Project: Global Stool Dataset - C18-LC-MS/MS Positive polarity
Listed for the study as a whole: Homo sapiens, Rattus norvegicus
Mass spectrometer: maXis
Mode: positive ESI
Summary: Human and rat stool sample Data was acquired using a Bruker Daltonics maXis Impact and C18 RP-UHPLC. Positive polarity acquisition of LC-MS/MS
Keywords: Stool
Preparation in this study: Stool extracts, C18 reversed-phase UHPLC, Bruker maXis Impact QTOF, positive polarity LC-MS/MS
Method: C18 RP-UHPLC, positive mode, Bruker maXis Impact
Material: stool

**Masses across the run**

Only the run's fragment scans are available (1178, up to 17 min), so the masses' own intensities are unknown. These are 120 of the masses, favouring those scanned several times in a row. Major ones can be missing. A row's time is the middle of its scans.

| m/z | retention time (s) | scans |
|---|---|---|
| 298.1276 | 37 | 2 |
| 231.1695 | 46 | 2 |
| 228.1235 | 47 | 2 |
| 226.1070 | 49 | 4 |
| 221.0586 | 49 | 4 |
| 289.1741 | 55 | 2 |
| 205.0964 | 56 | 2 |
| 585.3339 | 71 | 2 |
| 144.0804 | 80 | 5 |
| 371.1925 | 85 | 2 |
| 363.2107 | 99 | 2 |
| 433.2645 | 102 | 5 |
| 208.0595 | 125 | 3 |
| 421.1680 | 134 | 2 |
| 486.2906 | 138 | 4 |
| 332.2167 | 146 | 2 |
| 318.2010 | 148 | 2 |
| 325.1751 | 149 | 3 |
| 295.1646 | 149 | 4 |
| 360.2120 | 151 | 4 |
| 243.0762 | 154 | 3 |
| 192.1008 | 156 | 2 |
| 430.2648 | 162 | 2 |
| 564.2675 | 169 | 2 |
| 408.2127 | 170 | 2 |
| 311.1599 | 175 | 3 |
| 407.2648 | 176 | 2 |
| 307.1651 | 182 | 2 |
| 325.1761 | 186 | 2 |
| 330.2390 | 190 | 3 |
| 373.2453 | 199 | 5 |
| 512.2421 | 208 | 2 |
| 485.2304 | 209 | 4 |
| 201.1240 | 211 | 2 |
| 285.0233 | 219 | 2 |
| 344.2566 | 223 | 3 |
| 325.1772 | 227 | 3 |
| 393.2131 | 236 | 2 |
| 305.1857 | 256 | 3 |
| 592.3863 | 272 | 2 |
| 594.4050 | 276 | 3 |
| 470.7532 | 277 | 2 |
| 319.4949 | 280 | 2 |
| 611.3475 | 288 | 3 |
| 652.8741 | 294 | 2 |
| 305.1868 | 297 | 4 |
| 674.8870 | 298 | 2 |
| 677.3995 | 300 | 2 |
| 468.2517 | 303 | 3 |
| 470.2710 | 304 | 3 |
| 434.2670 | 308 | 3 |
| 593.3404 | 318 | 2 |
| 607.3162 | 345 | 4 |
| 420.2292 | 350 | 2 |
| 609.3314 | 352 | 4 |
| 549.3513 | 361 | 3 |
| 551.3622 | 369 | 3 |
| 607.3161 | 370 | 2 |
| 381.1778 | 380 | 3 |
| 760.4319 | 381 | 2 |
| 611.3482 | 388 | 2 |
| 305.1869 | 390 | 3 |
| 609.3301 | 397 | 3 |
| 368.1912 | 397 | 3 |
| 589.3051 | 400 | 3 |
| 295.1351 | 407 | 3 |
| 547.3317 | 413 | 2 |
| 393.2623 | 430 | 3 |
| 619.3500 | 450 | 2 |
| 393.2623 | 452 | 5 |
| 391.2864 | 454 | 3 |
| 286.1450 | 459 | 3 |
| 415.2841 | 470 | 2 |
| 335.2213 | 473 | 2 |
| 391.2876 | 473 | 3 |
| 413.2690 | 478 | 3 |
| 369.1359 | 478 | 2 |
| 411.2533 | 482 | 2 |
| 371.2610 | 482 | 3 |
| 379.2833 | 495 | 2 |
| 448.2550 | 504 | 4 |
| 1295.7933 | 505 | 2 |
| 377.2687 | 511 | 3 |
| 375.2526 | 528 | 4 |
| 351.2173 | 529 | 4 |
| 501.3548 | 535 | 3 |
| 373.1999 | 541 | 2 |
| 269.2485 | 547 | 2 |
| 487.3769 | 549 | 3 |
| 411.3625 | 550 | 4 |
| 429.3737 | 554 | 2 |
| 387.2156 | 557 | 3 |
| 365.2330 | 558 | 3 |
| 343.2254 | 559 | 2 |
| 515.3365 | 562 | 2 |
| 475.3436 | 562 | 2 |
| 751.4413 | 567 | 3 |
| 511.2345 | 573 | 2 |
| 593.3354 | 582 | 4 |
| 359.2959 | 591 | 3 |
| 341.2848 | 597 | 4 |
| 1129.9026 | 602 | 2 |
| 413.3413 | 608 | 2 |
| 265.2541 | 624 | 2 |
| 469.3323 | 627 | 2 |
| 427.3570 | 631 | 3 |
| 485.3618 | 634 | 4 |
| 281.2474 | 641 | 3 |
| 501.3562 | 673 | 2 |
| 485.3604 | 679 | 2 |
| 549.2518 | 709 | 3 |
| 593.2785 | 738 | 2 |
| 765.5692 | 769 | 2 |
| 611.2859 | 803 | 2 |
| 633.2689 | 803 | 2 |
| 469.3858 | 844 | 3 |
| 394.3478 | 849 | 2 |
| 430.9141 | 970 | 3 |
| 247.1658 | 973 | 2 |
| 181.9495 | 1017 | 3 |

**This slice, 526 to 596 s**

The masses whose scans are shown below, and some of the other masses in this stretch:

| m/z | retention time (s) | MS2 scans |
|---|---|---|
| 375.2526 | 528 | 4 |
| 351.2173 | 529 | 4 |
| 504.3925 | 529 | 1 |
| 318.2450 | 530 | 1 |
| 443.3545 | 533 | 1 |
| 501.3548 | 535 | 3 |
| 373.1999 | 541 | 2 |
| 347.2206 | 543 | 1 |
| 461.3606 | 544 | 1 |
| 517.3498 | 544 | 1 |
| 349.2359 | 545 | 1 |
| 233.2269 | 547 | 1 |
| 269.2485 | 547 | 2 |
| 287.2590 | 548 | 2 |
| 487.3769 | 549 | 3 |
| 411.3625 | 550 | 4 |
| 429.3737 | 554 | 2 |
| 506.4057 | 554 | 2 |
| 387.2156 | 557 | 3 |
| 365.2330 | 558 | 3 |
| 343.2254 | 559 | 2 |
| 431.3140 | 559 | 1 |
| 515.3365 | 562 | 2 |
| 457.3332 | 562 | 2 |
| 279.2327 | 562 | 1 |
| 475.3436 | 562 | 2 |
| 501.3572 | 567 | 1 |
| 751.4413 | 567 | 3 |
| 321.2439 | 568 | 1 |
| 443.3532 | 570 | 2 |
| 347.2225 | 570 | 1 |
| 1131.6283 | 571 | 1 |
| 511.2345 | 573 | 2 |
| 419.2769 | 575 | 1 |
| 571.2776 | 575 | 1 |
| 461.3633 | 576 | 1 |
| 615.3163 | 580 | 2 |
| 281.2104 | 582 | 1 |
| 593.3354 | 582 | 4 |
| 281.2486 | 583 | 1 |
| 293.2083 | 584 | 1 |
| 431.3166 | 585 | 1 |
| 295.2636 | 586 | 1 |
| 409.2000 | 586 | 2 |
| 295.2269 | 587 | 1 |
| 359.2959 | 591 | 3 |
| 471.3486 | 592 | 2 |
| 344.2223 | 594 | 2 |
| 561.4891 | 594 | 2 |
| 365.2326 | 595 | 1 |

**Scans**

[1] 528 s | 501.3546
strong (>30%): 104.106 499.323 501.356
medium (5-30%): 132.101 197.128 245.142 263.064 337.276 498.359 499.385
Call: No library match. Formula: undetermined. Small ions: 104.106 C5H14NO+.

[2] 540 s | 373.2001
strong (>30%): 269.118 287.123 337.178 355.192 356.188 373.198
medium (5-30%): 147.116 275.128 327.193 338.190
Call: The ion is C20H30NaO5+. Another ion of the same compound would help confirm this.

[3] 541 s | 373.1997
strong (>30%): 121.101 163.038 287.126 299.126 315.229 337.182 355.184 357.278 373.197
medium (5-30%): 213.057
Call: The ion is C20H30NaO5+. Another ion of the same compound would help confirm this. Much of the strong signal is not assigned to this ion.

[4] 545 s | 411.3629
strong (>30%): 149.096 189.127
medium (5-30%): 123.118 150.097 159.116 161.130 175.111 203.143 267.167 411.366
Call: Ion formula probably C29H47O+. A better scan would help confirm this. Estimated probability 0.75.
Peaks: 123.118: C9H15+; 149.096: C10H13O+; 159.116: C12H15+; 175.111: C12H15O+; 189.127: C13H17O+; 203.143: C14H19O+; 411.366: C29H47O+ precursor
Candidates for C29H46O [M+H]+, with the chance of each: Stigmasta-4,6-dien-3-one, CCC(CCC(C)C1CCC2C3C=CC4=CC(=O)CCC4(C)C3CCC12C)C(C)C (0.10); CC(C)=CCCC(C)CCCC(C)=CCCC1(C)CCc2cc(C)c(C)c(C)c2O1 (0.09); not listed (0.81)

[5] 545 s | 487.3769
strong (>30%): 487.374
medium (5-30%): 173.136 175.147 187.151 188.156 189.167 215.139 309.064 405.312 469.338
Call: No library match. Formula: undetermined.

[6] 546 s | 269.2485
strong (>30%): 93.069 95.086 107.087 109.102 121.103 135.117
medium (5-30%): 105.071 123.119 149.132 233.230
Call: The ion is C17H33O2+. Estimated probability 1.00.
Peaks: 93.069: C7H9+; 95.086: C7H11+ loss of C10H22O2; 105.071: C8H9+; 107.087: C8H11+; 109.102: C8H13+ loss of C9H20O2; 135.117: C10H15+

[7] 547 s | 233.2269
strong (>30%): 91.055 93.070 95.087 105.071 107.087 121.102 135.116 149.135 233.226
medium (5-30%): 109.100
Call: Ion formula probably C17H29+. Estimated probability 0.83.
Peaks: 91.055: C7H7+ loss of C10H22; 93.070: C7H9+ loss of C10H20; 95.087: C7H11+ loss of C10H18; 105.071: C8H9+ loss of C9H20; 107.087: C8H11+ loss of C9H18; 109.100: C8H13+ loss of C9H16; 121.102: C9H13+ loss of C8H16; 135.116: C10H15+ loss of C7H14; 233.226: C17H29+ precursor

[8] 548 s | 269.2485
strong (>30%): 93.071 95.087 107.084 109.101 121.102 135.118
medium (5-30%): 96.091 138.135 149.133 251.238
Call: The ion is C17H33O2+. Estimated probability 1.00.
Peaks: 93.071: C7H9+; 95.087: C7H11+ loss of C10H22O2; 107.084: C8H11+; 109.101: C8H13+ loss of C9H20O2; 121.102: C9H13+; 135.118: C10H15+; 251.238: C17H31O+ loss of H2O

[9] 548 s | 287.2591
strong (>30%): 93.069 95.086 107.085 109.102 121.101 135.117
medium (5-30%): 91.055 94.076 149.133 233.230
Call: Ion formula probably C17H35O3+. Estimated probability 0.57.
Peaks: 91.055: C7H7+; 93.069: C7H9+; 95.086: C7H11+; 107.085: C8H11+; 109.102: C8H13+; 121.101: C9H13+; 135.117: C10H15+; 149.133: C11H17+

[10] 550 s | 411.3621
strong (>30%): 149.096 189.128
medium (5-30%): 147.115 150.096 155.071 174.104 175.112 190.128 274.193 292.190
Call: Ion formula probably C29H47O+. A better scan would help confirm this. Estimated probability 0.75.
Peaks: 149.096: C10H13O+; 175.112: C12H15O+; 189.128: C13H17O+
Candidates for C29H46O [M+H]+, with the chance of each: Stigmasta-4,6-dien-3-one, CCC(CCC(C)C1CCC2C3C=CC4=CC(=O)CCC4(C)C3CCC12C)C(C)C (0.10); CC(C)=CCCC(C)CCCC(C)=CCCC1(C)CCc2cc(C)c(C)c(C)c2O1 (0.09); not listed (0.81)

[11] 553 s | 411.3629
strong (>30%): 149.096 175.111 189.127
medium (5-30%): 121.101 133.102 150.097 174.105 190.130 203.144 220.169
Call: Tentatively CC(C)=CCCC(C)CCCC(C)=CCCC1(C)CCc2cc(C)c(C)c(C)c2O1 or a related isomer (C29H46O, [M+H]+). Estimated probability 0.50.
Peaks: 121.101: C9H13+; 133.102: C10H13+; 149.096: C10H13O+; 175.111: C12H15O+; 189.127: C13H17O+; 203.144: C14H19O+
Candidates, with the chance of each: CC(C)=CCCC(C)CCCC(C)=CCCC1(C)CCc2cc(C)c(C)c(C)c2O1 as [M+H]+ (0.09); CC(C)=CCCC(C)CCCC(C)CCCC1(C)CCc2c(C)c(O)c(C)c(C)c2O1 as [M+H-H2O]+ (0.06); CC(C)=CCCC(C)CCCC(C)=CCCC1(C)CCc2c(C)cc(C)c(C)c2O1 as [M+H]+ (in silico) (0.03); not listed (0.82)

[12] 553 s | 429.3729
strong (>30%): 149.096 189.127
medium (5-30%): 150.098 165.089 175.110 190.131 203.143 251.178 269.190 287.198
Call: The ion is C29H49O2+. Estimated probability 1.00. Likely class: Prenol lipids.
Peaks: 149.096: C10H13O+; 175.110: C12H15O+; 189.127: C13H17O+; 203.143: C14H19O+; 287.198: C19H27O2+ loss of C10H22
Candidates for C29H48O2 [M+H]+, with the chance of each: CC(C)=CCCC(C)CCCC(C)CCCC1(C)CCc2c(C)c(O)c(C)c(C)c2O1 (0.09); Cc1cc(C)c2c(c1C)OC(C)(CCCC(C)CCCC(C)CCCC1(C)CO1)CC2 (in silico) (0.06); Cc1cc(C)c2c(c1C)OC(C)(CCCC(C)CCCC(C)CCCC(C)C=O)CC2 (in silico) (0.04); not listed (0.81)

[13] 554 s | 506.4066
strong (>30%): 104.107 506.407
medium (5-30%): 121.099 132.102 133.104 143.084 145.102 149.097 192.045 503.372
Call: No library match. Ranked ion formulas (unconfirmed): C27H56NO7+ 0.27. Small ions: 145.102 C11H13+, 104.107 C5H14NO+.

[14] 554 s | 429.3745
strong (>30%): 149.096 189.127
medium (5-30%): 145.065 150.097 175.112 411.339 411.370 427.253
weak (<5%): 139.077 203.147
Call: Ion formula probably C29H49O2+. Estimated probability 0.79.
Peaks: 139.077: C8H11O2+; 145.065: C10H9O+; 149.096: C10H13O+; 175.112: C12H15O+; 189.127: C13H17O+

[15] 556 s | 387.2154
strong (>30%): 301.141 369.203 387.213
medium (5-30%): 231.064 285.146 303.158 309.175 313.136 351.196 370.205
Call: The ion is C21H32NaO5+. Another ion of the same compound would help confirm this.

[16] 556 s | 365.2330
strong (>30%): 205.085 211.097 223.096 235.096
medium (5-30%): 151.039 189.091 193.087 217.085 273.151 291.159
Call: C21H33O5+; most likely C21H32O5 as [M+H]+. No structure assigned. Estimated probability 0.86.
Peaks: 151.039: C8H7O3+; 189.091: C12H13O2+ loss of C9H20O3; 193.087: C11H13O3+ loss of C10H20O2; 205.085: C12H13O3+ loss of C9H20O2; 211.097: C11H15O4+ loss of C10H18O; 223.096: C12H15O4+ loss of C9H18O; 235.096: C13H15O4+ loss of C8H18O; 291.159: C17H23O4+ loss of C4H10O
Candidates for C21H32O5 [M+H]+, with the chance of each: CC(C)=CCC1=C(O)C(O)(CCC(C)C)C(=O)C(C(=O)CC(C)C)=C1O (0.28); CC(C)=CCC(O)C1(O)C(O)=C(C(=O)CC(C)C)C(=O)C1CC=C(C)C (0.18); CCC(C)C(=O)C1C(=O)C(CC=C(C)C)C(O)C(O)(CC=C(C)C)C1=O (0.04); not listed (0.50)

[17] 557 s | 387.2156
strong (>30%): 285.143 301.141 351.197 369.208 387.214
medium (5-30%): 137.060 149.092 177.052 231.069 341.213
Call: Appears at about the same time as scan 16, and together they fit one molecule, C21H32O5, as [M+H]+ there and [M+Na]+ here. The ion is then C21H32NaO5+.

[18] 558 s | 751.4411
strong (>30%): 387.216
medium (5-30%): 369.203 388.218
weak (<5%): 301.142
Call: Ion formula probably C42H64NaO10+. Estimated probability 0.62.

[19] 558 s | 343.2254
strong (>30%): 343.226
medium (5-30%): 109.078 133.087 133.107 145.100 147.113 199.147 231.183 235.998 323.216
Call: Ion formula probably C20H32NaO3+. Another ion of the same compound would help confirm this.

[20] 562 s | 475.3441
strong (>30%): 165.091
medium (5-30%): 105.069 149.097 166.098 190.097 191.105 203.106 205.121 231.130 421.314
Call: Ion formula probably C29H47O5+. Estimated probability 0.78.
Peaks: 105.069: C8H9+; 149.097: C10H13O+; 165.091: C10H13O2+; 191.105: C12H15O2+; 203.106: C13H15O2+; 205.121: C13H17O2+; 421.314: C29H41O2+ loss of 3 H2O

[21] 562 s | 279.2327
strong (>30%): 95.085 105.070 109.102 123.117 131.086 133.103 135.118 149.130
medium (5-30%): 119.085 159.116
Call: The ion is C18H31O2+. Estimated probability 0.99.
Peaks: 95.085: C7H11+ loss of C11H20O2; 105.070: C8H9+ loss of C10H22O2; 109.102: C8H13+ loss of C10H18O2; 119.085: C9H11+ loss of C9H20O2; 123.117: C9H15+ loss of C9H16O2; 131.086: C10H11+; 133.103: C10H13+ loss of C8H18O2; 135.118: C10H15+ loss of C8H16O2

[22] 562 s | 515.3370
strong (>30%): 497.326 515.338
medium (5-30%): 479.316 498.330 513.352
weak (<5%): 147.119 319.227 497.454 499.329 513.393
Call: Ion formula probably C29H48NaO6+. A better scan would help confirm this. Estimated probability 0.74.
Peaks: 497.326: C29H46NaO5+ loss of H2O; 515.338: C29H48NaO6+ precursor

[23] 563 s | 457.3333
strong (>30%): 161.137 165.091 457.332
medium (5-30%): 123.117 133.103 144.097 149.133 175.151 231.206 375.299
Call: The ion is C29H45O4+. A better scan would help confirm this. Much of the strong signal is not assigned to this ion.

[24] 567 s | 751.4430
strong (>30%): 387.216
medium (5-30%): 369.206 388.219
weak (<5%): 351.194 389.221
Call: Ion formula probably C42H64NaO10+. Estimated probability 0.62.

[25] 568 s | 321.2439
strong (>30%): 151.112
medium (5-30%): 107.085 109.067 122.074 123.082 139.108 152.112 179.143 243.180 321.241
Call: C20H33O3+; most likely C20H32O3 as [M+H]+. No structure assigned. Estimated probability 0.74.
Peaks: 107.085: C8H11+; 123.082: C8H11O+ loss of C12H22O2; 151.112: C10H15O+ loss of C10H18O2; 179.143: C12H19O+ loss of C8H14O2; 321.241: C20H33O3+ precursor

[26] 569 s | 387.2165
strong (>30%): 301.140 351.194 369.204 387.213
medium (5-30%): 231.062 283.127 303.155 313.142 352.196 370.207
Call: This mass peaks at the same time as that of scan 16, and the two masses fit one molecule, C21H32O5, as [M+H]+ there and [M+Na]+ here. The ion is then C21H32NaO5+.
Peaks: 231.062: C11H12NaO4+ loss of C10H20O; 301.140: C16H22NaO4+ loss of C5H10O; 303.155: C16H24NaO4+ loss of C5H8O; 313.142: C17H22NaO4+ loss of C4H10O; 369.204: C21H30NaO4+ loss of H2O; 387.213: C21H32NaO5+ precursor

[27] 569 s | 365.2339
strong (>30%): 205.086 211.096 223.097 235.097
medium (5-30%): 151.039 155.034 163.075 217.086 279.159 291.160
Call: C21H33O5+; most likely C21H32O5 as [M+H]+. No structure assigned. Estimated probability 0.87.
Peaks: 151.039: C8H7O3+; 155.034: C7H7O4+; 163.075: C10H11O2+; 205.086: C12H13O3+ loss of C9H20O2; 211.096: C11H15O4+ loss of C10H18O; 223.097: C12H15O4+ loss of C9H18O; 235.097: C13H15O4+ loss of C8H18O; 279.159: C16H23O4+ loss of C5H10O; 291.160: C17H23O4+ loss of C4H10O
Candidates for C21H32O5 [M+H]+, with the chance of each: CC(C)=CCC1=C(O)C(O)(CCC(C)C)C(=O)C(C(=O)CC(C)C)=C1O (0.28); CC(C)=CCC(O)C1(O)C(O)=C(C(=O)CC(C)C)C(=O)C1CC=C(C)C (0.18); CCC(C)C(=O)C1C(=O)C(CC=C(C)C)C(O)C(O)(CC=C(C)C)C1=O (0.04); not listed (0.50)

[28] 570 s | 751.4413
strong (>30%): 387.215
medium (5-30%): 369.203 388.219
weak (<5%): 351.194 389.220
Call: Ion formula probably C42H64NaO10+. Estimated probability 0.62.

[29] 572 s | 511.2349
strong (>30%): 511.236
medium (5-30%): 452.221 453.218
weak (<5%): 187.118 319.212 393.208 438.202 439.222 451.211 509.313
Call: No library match. Formula: undetermined. Losses from the precursor: C2H4O2 to 451.211.

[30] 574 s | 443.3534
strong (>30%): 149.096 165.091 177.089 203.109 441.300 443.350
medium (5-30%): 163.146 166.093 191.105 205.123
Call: Ion formula probably C29H47O3+.

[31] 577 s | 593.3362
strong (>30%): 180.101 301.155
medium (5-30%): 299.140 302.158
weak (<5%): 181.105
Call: The ion is C33H45N4O6+. Estimated probability 1.00.
Peaks: 180.101: C10H14NO2+; 299.140: C17H19N2O3+; 301.155: C17H21N2O3+

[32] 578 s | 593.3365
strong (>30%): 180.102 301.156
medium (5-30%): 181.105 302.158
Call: The ion is C33H45N4O6+. Estimated probability 0.97. Likely class: Tetrapyrroles and derivatives. A better scan would help confirm this.
Peaks: 180.102: C10H14NO2+

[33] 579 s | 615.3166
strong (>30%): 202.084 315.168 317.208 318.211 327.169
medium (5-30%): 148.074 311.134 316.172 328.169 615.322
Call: C33H44N4NaO6+; most likely C33H44N4O6 as [M+Na]+. No structure assigned. Estimated probability 0.89. Likely class: Tetrapyrroles and derivatives.
Peaks: 148.074: C7H11NNaO+; 615.322: C33H44N4NaO6+ precursor
Candidates for C33H44N4O6 [M+Na]+, with the chance of each: C=CC1=C(C)C(Cc2[nH]c(CC3=C(CCC(=O)O)C(C)C(=CC4NC(=O)C(C)C4CC)N3)c(CCC(=O)O)c2C)NC1=O (0.14); not listed (0.86)

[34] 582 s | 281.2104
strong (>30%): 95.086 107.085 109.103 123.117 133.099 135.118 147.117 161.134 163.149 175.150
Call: Ion formula probably C17H29O3+. Estimated probability 0.55.
Peaks: 95.086: C7H11+ loss of C10H18O3; 107.085: C8H11+ loss of C9H18O3; 109.103: C8H13+ loss of C9H16O3; 123.117: C9H15+ loss of C8H14O3; 135.118: C10H15+ loss of C7H14O3; 147.117: C11H15+ loss of C6H14O3; 161.134: C12H17+ loss of C5H12O3; 163.149: C12H19+ loss of C5H10O3

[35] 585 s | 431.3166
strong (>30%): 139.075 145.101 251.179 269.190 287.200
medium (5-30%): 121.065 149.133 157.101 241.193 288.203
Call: Level 3: C27H42O4 | [M+H]+ | Ruscogenin or isomer | CC1CCC2(OC1)OC1CC3C4CC=C5CC(O)CC(O)C5(C)C4CCC3(C)C1C2C. Compound class: Lipids and lipid-like molecules / Prenol lipids.
Peaks: 121.065: C8H9O+; 139.075: C8H11O2+; 145.101: C11H13+; 149.133: C11H17+; 157.101: C12H13+; 241.193: C18H25+ loss of C9H18O4; 269.190: C19H25O+ loss of C8H18O3; 287.200: C19H27O2+ loss of C8H16O2

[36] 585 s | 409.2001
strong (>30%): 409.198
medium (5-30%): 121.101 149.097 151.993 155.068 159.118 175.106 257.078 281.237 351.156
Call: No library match. Formula: undetermined.

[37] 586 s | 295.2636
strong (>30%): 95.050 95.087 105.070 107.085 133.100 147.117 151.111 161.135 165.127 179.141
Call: Ion formula probably C19H35O2+. Estimated probability 0.56.
Peaks: 95.050: C6H7O+; 95.087: C7H11+; 105.070: C8H9+; 107.085: C8H11+ loss of C11H24O2; 133.100: C10H13+; 147.117: C11H15+; 151.111: C10H15O+ loss of C9H20O; 165.127: C11H17O+ loss of C8H18O; 179.141: C12H19O+ loss of C7H16O

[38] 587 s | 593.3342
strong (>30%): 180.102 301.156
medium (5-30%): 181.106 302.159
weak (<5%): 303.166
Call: Comes out with scan 33, and together they fit one molecule, C33H44N4O6, as [M+Na]+ there and [M+H]+ here. So this ion is probably C33H45N4O6+.
Peaks: 180.102: C10H14NO2+; 303.166: C12H23N4O5+

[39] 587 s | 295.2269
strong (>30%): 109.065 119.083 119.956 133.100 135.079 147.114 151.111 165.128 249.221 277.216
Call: The ion is C18H31O3+. Estimated probability 0.94.
Peaks: 109.065: C7H9O+ loss of C11H22O2; 133.100: C10H13+ loss of C8H18O3; 135.079: C9H11O+ loss of C9H20O2; 151.111: C10H15O+ loss of C8H16O2; 165.128: C11H17O+ loss of C7H14O2; 249.221: C17H29O+ loss of CH2O2; 277.216: C18H29O2+ loss of H2O

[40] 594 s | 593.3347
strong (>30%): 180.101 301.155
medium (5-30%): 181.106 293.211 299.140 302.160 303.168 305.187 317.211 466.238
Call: This mass peaks at the same time as that of scan 33, and together they fit one molecule, C33H44N4O6, as [M+Na]+ there and [M+H]+ here. The ion is then C33H45N4O6+.
Peaks: 180.101: C10H14NO2+; 293.211: C18H29O3+; 299.140: C17H19N2O3+; 301.155: C17H21N2O3+; 317.211: C20H29O3+
Candidates for C33H44N4O6 [M+H]+, with the chance of each: Urobilinogen, CCC1=C(C)C(Cc2[nH]c(Cc3[nH]c(CC4NC(=O)C(C)=C4CC)c(C)c3CCC(=O)O)c(CCC(=O)O)c2C)NC1=O (0.45); not listed (0.55)

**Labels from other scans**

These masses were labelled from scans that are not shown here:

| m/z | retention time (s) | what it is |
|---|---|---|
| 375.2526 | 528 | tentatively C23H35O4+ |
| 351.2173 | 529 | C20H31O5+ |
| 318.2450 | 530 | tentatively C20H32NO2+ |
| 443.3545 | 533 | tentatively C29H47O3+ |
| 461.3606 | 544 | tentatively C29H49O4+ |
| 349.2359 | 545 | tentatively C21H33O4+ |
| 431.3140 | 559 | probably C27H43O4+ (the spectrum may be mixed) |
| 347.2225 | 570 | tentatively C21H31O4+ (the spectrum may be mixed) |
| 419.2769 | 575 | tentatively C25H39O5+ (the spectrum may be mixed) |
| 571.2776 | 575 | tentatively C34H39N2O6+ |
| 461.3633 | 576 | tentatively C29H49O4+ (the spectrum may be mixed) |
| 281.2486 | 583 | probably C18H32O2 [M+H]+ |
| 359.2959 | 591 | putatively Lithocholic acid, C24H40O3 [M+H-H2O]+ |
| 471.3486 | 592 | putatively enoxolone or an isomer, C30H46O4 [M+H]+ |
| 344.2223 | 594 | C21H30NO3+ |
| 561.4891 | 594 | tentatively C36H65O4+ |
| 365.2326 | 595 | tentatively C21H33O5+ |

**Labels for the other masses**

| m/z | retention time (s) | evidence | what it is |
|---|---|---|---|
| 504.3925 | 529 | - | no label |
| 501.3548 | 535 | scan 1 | no label |
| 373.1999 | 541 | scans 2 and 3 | probably C20H30NaO5+ |
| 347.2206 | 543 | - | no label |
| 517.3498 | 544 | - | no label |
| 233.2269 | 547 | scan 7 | tentatively C17H29+ |
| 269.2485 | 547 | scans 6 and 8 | C17H33O2+ |
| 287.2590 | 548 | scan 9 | tentatively C17H35O3+ |
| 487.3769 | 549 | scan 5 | no label |
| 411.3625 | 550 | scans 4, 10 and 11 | tentatively CC(C)=CCCC(C)CCCC(C)=CCCC1(C)CCc2cc(C)c(C)c(C)c2O1 or an isomer, C29H46O [M+H]+ |
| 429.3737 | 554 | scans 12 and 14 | C29H49O2+ |
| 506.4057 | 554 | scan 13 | no label |
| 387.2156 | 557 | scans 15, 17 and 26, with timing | probably [M+Na]+ of the molecule that gives 365.2330 (C21H32O5) |
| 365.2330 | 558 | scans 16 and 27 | probably C21H32O5 [M+H]+ |
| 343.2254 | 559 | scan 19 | tentatively C20H32NaO3+ |
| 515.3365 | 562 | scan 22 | tentatively C29H48NaO6+ |
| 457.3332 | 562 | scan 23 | probably C29H45O4+ (the spectrum may be mixed) |
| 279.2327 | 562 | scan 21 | C18H31O2+ |
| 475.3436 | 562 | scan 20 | tentatively C29H47O5+ |
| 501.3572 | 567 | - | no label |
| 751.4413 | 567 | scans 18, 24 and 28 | tentatively C42H64NaO10+ |
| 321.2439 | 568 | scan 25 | probably C20H32O3 [M+H]+ |
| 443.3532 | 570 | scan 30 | tentatively C29H47O3+ |
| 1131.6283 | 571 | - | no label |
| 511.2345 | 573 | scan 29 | no label |
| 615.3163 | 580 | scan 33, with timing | probably [M+Na]+ of the molecule that gives 593.3354 (C33H44N4O6) |
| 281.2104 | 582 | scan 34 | tentatively C17H29O3+ |
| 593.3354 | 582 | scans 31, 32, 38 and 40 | probably C33H44N4O6 [M+H]+ |
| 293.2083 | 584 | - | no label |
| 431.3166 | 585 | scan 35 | tentatively Ruscogenin or an isomer, C27H42O4 [M+H]+ |
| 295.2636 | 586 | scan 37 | tentatively C19H35O2+ |
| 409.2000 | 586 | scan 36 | no label |
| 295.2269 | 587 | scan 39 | C18H31O3+ |

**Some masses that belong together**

- At 558 s, 2 masses probably come from one molecule, C21H32O5: 365.2330 [M+H]+ and 387.2156 [M+Na]+.
- At 582 s, 2 masses probably come from one molecule, C33H44N4O6: 593.3354 [M+H]+ and 615.3163 [M+Na]+.